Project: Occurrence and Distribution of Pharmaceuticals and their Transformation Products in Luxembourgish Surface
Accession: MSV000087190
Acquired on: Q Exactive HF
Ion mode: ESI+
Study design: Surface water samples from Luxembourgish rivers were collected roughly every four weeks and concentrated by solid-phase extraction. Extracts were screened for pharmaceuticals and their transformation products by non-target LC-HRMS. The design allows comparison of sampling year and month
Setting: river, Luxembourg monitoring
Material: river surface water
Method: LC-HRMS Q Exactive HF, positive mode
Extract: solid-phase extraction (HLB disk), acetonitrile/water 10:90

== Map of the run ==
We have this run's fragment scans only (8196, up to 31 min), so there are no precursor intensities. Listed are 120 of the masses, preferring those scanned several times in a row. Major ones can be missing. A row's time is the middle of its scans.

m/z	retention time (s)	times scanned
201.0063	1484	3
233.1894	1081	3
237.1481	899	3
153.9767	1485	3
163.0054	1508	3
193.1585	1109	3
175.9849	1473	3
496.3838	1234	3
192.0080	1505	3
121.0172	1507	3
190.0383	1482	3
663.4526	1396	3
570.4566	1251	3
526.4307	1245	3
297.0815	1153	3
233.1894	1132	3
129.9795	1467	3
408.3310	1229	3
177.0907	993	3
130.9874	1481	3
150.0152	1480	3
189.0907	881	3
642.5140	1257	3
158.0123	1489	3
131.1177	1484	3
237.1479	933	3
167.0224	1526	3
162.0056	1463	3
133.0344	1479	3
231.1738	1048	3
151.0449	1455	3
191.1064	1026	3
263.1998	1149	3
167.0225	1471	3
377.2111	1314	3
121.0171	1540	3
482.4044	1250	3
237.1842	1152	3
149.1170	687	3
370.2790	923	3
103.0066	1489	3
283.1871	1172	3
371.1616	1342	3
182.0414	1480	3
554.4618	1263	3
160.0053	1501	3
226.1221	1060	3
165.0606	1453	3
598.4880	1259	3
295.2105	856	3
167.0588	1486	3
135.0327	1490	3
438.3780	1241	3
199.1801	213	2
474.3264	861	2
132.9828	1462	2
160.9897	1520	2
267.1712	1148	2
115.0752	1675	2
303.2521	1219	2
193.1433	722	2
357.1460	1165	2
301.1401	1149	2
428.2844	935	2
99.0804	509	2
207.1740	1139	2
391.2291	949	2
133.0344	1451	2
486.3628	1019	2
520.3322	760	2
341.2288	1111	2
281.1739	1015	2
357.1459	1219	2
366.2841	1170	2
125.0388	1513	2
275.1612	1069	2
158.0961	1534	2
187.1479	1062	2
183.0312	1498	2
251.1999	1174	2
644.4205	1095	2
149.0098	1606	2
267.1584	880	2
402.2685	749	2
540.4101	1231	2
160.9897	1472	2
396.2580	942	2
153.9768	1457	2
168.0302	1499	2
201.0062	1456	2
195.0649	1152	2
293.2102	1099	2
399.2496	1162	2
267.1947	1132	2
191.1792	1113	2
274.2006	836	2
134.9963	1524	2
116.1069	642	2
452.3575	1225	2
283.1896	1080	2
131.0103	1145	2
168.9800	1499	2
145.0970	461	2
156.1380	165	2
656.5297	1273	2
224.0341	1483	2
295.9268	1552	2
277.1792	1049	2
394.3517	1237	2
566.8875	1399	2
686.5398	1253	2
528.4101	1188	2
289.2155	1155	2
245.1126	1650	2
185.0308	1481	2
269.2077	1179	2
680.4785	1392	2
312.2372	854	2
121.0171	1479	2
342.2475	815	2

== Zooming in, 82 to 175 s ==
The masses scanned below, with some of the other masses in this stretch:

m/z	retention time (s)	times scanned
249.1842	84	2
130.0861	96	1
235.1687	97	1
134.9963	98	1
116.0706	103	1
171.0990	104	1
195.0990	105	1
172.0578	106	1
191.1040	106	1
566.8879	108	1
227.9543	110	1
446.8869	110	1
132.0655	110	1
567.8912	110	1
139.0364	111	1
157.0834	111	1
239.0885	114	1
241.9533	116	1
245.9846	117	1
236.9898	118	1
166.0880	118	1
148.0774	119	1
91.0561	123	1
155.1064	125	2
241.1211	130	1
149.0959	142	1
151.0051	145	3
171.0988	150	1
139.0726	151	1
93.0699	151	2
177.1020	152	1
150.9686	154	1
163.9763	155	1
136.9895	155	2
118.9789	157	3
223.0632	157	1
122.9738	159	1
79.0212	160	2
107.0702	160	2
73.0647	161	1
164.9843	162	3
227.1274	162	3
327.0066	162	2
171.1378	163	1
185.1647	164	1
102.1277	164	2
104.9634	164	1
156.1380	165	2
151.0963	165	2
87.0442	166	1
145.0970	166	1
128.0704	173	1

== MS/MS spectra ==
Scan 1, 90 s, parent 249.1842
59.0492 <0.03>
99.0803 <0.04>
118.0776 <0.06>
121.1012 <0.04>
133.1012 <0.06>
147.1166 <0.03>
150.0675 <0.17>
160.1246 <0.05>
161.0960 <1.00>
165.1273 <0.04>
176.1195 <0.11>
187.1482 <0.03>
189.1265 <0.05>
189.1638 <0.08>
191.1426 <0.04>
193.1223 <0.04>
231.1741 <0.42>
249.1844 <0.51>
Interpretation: Peaks explained: 231.1741 C16H23O+, 191.1426 C13H19O+, 189.1638 C14H21+, 189.1265 C13H17O+, 161.0960 C11H13O+, 133.1012 C10H13+. Best ion formula, uncertain: C16H25O2+.

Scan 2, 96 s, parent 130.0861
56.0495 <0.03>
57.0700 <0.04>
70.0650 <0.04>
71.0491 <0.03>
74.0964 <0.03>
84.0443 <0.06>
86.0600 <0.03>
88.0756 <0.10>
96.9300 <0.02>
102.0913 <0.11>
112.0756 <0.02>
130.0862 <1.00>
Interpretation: Peaks explained: 102.0913 C5H12NO+, 88.0756 C4H10NO+. Ion formula C6H12NO2+; adduct and structure open.

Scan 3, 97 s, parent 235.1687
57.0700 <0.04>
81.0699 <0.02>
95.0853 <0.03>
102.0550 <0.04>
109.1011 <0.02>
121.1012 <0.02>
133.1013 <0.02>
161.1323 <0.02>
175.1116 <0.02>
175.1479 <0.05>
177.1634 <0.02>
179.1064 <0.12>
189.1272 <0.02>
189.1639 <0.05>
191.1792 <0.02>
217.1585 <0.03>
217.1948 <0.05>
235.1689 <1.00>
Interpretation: Assigned ions: 217.1585 C15H21O+, 189.1639 C14H21+, 179.1064 C11H15O2+, 175.1479 C13H19+, 95.0853 C7H11+, 57.0700 C4H9+. Likely formula C15H22O2 ([M+H]+, ion C15H23O2+).
Candidates for C15H22O2 [M+H]+, with the chance of each: 44% 3,5-Ditert-butyl-4-hydroxybenzaldehyde, CC(C)(C)c1cc(C=O)cc(C(C)(C)C)c1O | 5% 3,5-Di-tert-butylsalicylaldehyde, CC(C)(C)c1cc(C=O)c(O)c(C(C)(C)C)c1 | 51% something else

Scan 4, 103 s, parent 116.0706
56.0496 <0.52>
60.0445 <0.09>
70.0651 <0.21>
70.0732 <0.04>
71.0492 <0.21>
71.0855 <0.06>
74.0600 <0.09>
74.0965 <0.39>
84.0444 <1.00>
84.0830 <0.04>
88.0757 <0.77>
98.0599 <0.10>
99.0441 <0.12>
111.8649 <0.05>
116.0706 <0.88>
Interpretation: Fragment formulas: 99.0441 C5H7O2+, 88.0757 C4H10NO+, 84.0444 C4H6NO+, 71.0492 C4H7O+, 70.0651 C4H8N+, 56.0496 C3H6N+. Ion formula C5H10NO2+; adduct and structure open.

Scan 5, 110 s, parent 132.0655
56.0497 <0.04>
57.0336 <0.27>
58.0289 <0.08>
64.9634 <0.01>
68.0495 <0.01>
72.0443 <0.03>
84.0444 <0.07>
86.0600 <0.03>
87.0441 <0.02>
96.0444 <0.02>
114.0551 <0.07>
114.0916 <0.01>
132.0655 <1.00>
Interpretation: Assigned ions: 58.0289 C2H4NO+, 57.0336 C3H5O+. Ion formula C5H10NO3+; adduct and structure open.

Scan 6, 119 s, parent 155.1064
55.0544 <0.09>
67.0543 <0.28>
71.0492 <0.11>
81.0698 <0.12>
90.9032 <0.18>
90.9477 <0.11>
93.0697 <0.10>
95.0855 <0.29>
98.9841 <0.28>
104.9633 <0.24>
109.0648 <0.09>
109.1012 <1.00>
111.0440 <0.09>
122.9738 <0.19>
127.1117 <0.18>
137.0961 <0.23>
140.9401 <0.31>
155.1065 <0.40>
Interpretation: Assigned ions: 137.0961 C9H13O+, 127.1117 C8H15O+, 109.1012 C8H13+, 95.0855 C7H11+, 81.0698 C6H9+, 67.0543 C5H7+. Likely formula C9H14O2 ([M+H]+, ion C9H15O2+).

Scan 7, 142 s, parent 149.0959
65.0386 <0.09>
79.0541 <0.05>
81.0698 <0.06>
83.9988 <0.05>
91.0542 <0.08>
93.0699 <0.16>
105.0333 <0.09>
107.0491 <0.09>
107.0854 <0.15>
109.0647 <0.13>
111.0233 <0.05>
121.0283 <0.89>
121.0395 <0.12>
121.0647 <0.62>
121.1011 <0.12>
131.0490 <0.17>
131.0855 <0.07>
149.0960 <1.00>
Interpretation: Assigned product ions: 121.0647 C8H9O+, 107.0854 C8H11+, 93.0699 C7H9+. Ion formula C10H13O+; adduct and structure open.

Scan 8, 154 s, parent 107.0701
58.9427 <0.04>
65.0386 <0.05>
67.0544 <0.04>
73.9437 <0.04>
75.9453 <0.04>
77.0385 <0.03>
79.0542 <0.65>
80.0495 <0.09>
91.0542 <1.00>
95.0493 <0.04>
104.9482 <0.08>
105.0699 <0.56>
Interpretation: Ion formula C4H11O3+; adduct and structure open. This scan alone may not settle the call.

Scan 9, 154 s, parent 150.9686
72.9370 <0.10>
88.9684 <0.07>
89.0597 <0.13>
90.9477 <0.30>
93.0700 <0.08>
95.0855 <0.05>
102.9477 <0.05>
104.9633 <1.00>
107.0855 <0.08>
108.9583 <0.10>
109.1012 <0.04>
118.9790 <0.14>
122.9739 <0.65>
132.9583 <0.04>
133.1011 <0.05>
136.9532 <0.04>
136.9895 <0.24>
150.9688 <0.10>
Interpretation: Likely inorganic or metal-containing ion.

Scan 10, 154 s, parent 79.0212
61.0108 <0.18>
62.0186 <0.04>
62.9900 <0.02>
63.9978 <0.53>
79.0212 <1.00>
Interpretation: C2H6OS, seen as [M+H]+; assigned to Dimethyl sulfoxide, C[S+](C)[O-].
Candidates for C2H6OS [M+H]+, with the chance of each: 90% Dimethyl sulfoxide, C[S+](C)[O-] | 10% something else

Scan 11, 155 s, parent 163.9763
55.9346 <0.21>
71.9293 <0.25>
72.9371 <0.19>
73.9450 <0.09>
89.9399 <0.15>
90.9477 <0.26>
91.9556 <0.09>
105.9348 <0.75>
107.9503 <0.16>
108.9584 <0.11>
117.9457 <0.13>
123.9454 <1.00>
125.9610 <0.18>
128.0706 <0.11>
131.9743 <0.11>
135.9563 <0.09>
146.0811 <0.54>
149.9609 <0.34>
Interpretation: Likely inorganic or metal-containing ion.

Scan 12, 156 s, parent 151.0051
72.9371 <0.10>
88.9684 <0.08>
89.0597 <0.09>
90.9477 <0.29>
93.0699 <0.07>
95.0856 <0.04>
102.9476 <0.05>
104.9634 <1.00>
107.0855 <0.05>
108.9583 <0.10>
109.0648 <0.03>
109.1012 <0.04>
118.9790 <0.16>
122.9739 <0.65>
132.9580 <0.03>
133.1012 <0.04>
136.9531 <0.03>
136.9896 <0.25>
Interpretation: Likely inorganic or metal-containing ion.

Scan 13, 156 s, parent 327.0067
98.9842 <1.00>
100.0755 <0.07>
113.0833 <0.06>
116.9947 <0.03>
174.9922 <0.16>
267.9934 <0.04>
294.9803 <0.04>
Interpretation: Best ion formula, uncertain: C9H19Cl3O4P+. This scan alone may not settle the call.
Candidates for C9H18Cl3O4P [M+H]+, with the chance of each: 15% Tris(1-chloro-2-propyl)phosphate, CC(CCl)OP(=O)(OC(C)CCl)OC(C)CCl | 3% bis(1-chloropropan-2-yl) 2-chloropropyl phosphate, CC(Cl)COP(=O)(OC(C)CCl)OC(C)CCl | 82% something else

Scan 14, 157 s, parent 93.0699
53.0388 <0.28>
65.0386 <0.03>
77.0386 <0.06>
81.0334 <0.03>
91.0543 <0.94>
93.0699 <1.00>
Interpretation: Assigned product ions: 77.0386 C6H5+, 53.0388 C4H5+. Ion formula C7H9+; adduct and structure open.

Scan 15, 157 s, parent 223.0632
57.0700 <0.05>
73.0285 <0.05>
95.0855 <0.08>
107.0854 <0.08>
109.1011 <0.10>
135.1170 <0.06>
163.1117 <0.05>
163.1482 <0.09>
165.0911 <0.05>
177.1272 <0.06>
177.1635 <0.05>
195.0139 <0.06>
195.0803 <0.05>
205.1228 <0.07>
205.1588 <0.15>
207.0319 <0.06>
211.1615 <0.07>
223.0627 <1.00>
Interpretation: Small ions: 107.0854 C8H11+, 95.0855 C7H11+, 73.0285 C3H5O2+, 57.0700 C4H9+.

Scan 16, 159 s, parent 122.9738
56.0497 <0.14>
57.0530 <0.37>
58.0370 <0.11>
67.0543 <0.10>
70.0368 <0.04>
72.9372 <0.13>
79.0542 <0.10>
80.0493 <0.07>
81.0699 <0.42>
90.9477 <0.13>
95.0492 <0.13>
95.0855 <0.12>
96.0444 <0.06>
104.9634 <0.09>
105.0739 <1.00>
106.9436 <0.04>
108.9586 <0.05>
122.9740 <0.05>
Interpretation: Neutral losses: CH4O to 90.9477.

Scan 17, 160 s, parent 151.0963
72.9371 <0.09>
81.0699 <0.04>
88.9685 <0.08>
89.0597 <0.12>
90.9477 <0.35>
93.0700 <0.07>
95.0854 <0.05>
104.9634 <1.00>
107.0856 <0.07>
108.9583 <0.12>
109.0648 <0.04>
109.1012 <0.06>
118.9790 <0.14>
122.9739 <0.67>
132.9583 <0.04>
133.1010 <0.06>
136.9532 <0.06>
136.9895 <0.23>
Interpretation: Likely formula C6H14O4 ([M+H]+, ion C6H15O4+). Some main peaks are unassigned, so the spectrum may be mixed.

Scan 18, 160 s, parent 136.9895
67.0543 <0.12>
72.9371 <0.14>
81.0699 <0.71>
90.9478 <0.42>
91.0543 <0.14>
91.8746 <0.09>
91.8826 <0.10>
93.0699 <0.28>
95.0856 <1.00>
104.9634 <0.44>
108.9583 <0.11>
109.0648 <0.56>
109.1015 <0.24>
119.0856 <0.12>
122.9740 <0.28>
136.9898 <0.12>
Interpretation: Reads as iron adduct ion (FeC2H9O3+).

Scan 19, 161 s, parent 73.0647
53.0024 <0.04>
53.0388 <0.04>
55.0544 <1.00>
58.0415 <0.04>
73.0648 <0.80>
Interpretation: Likely formula C4H8O ([M+H]+, ion C4H9O+). Class: Organooxygen compounds.
Candidates for C4H8O [M+H]+, with the chance of each: 47% Butanone, CCC(C)=O | 11% 2-methylpropanal, CC(C)C=O | 42% something else

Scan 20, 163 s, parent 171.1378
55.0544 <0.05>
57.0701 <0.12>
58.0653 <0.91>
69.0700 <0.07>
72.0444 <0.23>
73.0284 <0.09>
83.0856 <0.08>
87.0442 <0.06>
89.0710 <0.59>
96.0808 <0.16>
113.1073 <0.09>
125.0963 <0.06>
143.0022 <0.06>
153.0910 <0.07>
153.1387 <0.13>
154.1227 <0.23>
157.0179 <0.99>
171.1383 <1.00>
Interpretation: Peaks explained: 73.0284 C3H5O2+, 57.0701 C4H9+. Likely formula C10H18O2 ([M+H]+, ion C10H19O2+).

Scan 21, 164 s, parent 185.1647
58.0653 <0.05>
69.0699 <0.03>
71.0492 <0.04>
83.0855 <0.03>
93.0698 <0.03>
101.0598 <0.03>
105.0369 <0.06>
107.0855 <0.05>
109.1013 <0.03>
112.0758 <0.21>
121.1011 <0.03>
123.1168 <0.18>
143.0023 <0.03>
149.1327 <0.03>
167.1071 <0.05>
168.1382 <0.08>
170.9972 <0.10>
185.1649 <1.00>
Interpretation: Assigned product ions: 168.1382 C10H18NO+, 123.1168 C9H15+, 112.0758 C6H10NO+, 58.0653 C3H8N+. Ion formula C10H21N2O+; adduct and structure open.

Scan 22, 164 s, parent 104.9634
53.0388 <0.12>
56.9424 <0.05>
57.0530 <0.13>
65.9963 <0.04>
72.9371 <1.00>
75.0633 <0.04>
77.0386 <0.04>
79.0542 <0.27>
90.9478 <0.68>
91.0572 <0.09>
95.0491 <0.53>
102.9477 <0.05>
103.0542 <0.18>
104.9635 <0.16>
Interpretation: Reads as iron adduct ion (FeCH5O2+).

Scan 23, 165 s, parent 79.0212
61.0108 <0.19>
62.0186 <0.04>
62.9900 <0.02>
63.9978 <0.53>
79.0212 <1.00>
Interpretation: C2H6OS, seen as [M+H]+; assigned to Dimethyl sulfoxide, C[S+](C)[O-].
Candidates for C2H6OS [M+H]+, with the chance of each: 90% Dimethyl sulfoxide, C[S+](C)[O-] | 10% something else

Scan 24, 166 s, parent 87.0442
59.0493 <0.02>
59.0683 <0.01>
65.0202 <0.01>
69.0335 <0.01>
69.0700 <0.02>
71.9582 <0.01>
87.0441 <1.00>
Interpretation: Ion formula C4H7O2+; adduct and structure open. This scan alone may not settle the call.

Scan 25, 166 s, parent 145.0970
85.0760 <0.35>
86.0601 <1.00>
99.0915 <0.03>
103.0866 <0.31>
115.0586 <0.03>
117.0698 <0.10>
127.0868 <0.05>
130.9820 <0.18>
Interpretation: Assigned ions: 127.0868 C6H11N2O+, 103.0866 C4H11N2O+, 86.0601 C4H8NO+, 85.0760 C4H9N2+. Likely formula C6H12N2O2 ([M+H]+, ion C6H13N2O2+). Class: Carboxylic acids and derivatives.
Candidates for C6H12N2O2 [M+H]+, with the chance of each: 49% N,N'-Diacetylethylenediamine, CC(=O)NCCNC(C)=O | 51% something else

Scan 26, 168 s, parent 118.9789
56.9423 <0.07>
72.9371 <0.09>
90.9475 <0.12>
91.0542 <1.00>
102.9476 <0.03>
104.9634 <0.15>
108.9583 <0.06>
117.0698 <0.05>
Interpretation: Neutral losses: C2H4 to 90.9475.

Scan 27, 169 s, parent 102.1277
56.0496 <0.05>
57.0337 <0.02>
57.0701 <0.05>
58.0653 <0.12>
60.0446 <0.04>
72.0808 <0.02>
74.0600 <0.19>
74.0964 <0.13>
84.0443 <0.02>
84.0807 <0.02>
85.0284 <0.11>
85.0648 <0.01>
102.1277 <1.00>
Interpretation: Fragment formulas: 74.0964 C4H12N+, 58.0653 C3H8N+. Ion formula C6H16N+; adduct and structure open.

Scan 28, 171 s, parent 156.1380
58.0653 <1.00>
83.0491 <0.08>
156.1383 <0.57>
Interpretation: Fragment formulas: 83.0491 C5H7O+, 58.0653 C3H8N+. [M+H]+ of C9H17NO; a weak lead is Triacetonamine, CC1(C)CC(=O)CC(C)(C)N1 or something close to it. Class: Piperidines.
Candidates for C9H17NO [M+H]+, with the chance of each: 42% Triacetonamine, CC1(C)CC(=O)CC(C)(C)N1 | 58% something else

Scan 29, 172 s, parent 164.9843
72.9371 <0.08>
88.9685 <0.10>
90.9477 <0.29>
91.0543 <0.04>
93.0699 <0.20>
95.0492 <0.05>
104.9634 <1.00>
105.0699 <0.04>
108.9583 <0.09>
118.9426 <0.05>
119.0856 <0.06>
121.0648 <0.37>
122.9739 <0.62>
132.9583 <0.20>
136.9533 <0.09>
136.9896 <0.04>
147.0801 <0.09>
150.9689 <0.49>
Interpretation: Reads as iron adduct ion (FeC3H9O4+).

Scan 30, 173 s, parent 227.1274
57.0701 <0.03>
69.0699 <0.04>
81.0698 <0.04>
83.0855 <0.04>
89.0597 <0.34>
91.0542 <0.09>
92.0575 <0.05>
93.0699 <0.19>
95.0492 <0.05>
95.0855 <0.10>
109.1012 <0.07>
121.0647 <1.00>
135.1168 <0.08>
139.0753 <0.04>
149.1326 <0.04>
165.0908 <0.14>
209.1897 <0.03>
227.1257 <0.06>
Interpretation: Fragments: 121.0647 C8H9O+, 89.0597 C4H9O2+. Best ion formula, uncertain: C12H19O4+.

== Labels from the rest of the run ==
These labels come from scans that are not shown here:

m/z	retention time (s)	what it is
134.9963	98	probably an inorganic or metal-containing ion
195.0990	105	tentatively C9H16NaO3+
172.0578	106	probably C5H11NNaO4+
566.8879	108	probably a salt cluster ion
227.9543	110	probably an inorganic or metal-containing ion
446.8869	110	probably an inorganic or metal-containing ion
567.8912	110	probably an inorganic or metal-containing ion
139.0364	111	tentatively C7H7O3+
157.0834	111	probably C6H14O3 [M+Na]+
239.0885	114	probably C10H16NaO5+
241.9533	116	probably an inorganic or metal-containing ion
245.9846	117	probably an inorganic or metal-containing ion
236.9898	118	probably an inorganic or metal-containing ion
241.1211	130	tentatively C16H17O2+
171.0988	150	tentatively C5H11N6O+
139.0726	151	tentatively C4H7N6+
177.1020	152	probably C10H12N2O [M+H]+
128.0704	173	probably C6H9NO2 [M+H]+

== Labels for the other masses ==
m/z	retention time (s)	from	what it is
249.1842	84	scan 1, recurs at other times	tentatively C16H25O2+ (perhaps background, or a peak's tail)
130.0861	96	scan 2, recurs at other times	C6H12NO2+ (perhaps background, or a peak's tail)
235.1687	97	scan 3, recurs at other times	probably C15H22O2 [M+H]+ (perhaps background, or a peak's tail)
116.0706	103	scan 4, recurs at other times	C5H10NO2+ (perhaps background, or a peak's tail)
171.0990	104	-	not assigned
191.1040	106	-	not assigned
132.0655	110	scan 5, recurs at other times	C5H10NO3+ (perhaps background, or a peak's tail)
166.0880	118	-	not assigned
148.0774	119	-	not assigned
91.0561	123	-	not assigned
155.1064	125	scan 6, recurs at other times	probably C9H14O2 [M+H]+ (perhaps background, or a peak's tail)
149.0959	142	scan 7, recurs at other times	C10H13O+ (perhaps background, or a peak's tail)
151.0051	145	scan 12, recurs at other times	probably an inorganic or metal-containing ion (perhaps background, or a peak's tail)
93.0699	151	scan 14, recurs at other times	probably C7H9+ (perhaps background, or a peak's tail)
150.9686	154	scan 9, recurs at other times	probably an inorganic or metal-containing ion (perhaps background, or a peak's tail)
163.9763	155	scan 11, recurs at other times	probably an inorganic or metal-containing ion (perhaps background, or a peak's tail)
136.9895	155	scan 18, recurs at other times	probably an iron adduct ion (perhaps background, or a peak's tail)
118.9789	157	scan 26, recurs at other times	not assigned (perhaps background, or a peak's tail)
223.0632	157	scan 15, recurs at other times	not assigned (perhaps background, or a peak's tail)
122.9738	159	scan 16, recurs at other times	not assigned (perhaps background, or a peak's tail)
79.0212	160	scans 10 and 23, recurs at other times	Dimethyl sulfoxide, C2H6OS [M+H]+, usually a lab contaminant (perhaps background, or a peak's tail)
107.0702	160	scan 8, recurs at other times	probably C4H11O3+ (perhaps background, or a peak's tail)
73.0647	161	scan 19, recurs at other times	probably C4H8O [M+H]+ (perhaps background, or a peak's tail)
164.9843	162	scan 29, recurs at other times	probably an iron adduct ion (perhaps background, or a peak's tail)
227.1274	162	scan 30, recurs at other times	tentatively C12H19O4+ (perhaps background, or a peak's tail)
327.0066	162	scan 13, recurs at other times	tentatively C9H19Cl3O4P+ (perhaps background, or a peak's tail)
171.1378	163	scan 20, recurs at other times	probably C10H18O2 [M+H]+ (perhaps background, or a peak's tail)
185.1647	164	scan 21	C10H21N2O+
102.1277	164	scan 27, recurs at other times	probably C6H16N+ (perhaps background, or a peak's tail)
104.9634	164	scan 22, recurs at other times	probably an iron adduct ion (perhaps background, or a peak's tail)
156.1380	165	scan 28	tentatively Triacetonamine or an isomer, C9H17NO [M+H]+, usually a lab contaminant
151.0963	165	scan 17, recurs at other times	probably C6H14O4 [M+H]+ (the spectrum may be mixed) (perhaps background, or a peak's tail)
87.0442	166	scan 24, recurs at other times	probably C4H7O2+ (perhaps background, or a peak's tail)
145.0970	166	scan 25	probably C6H12N2O2 [M+H]+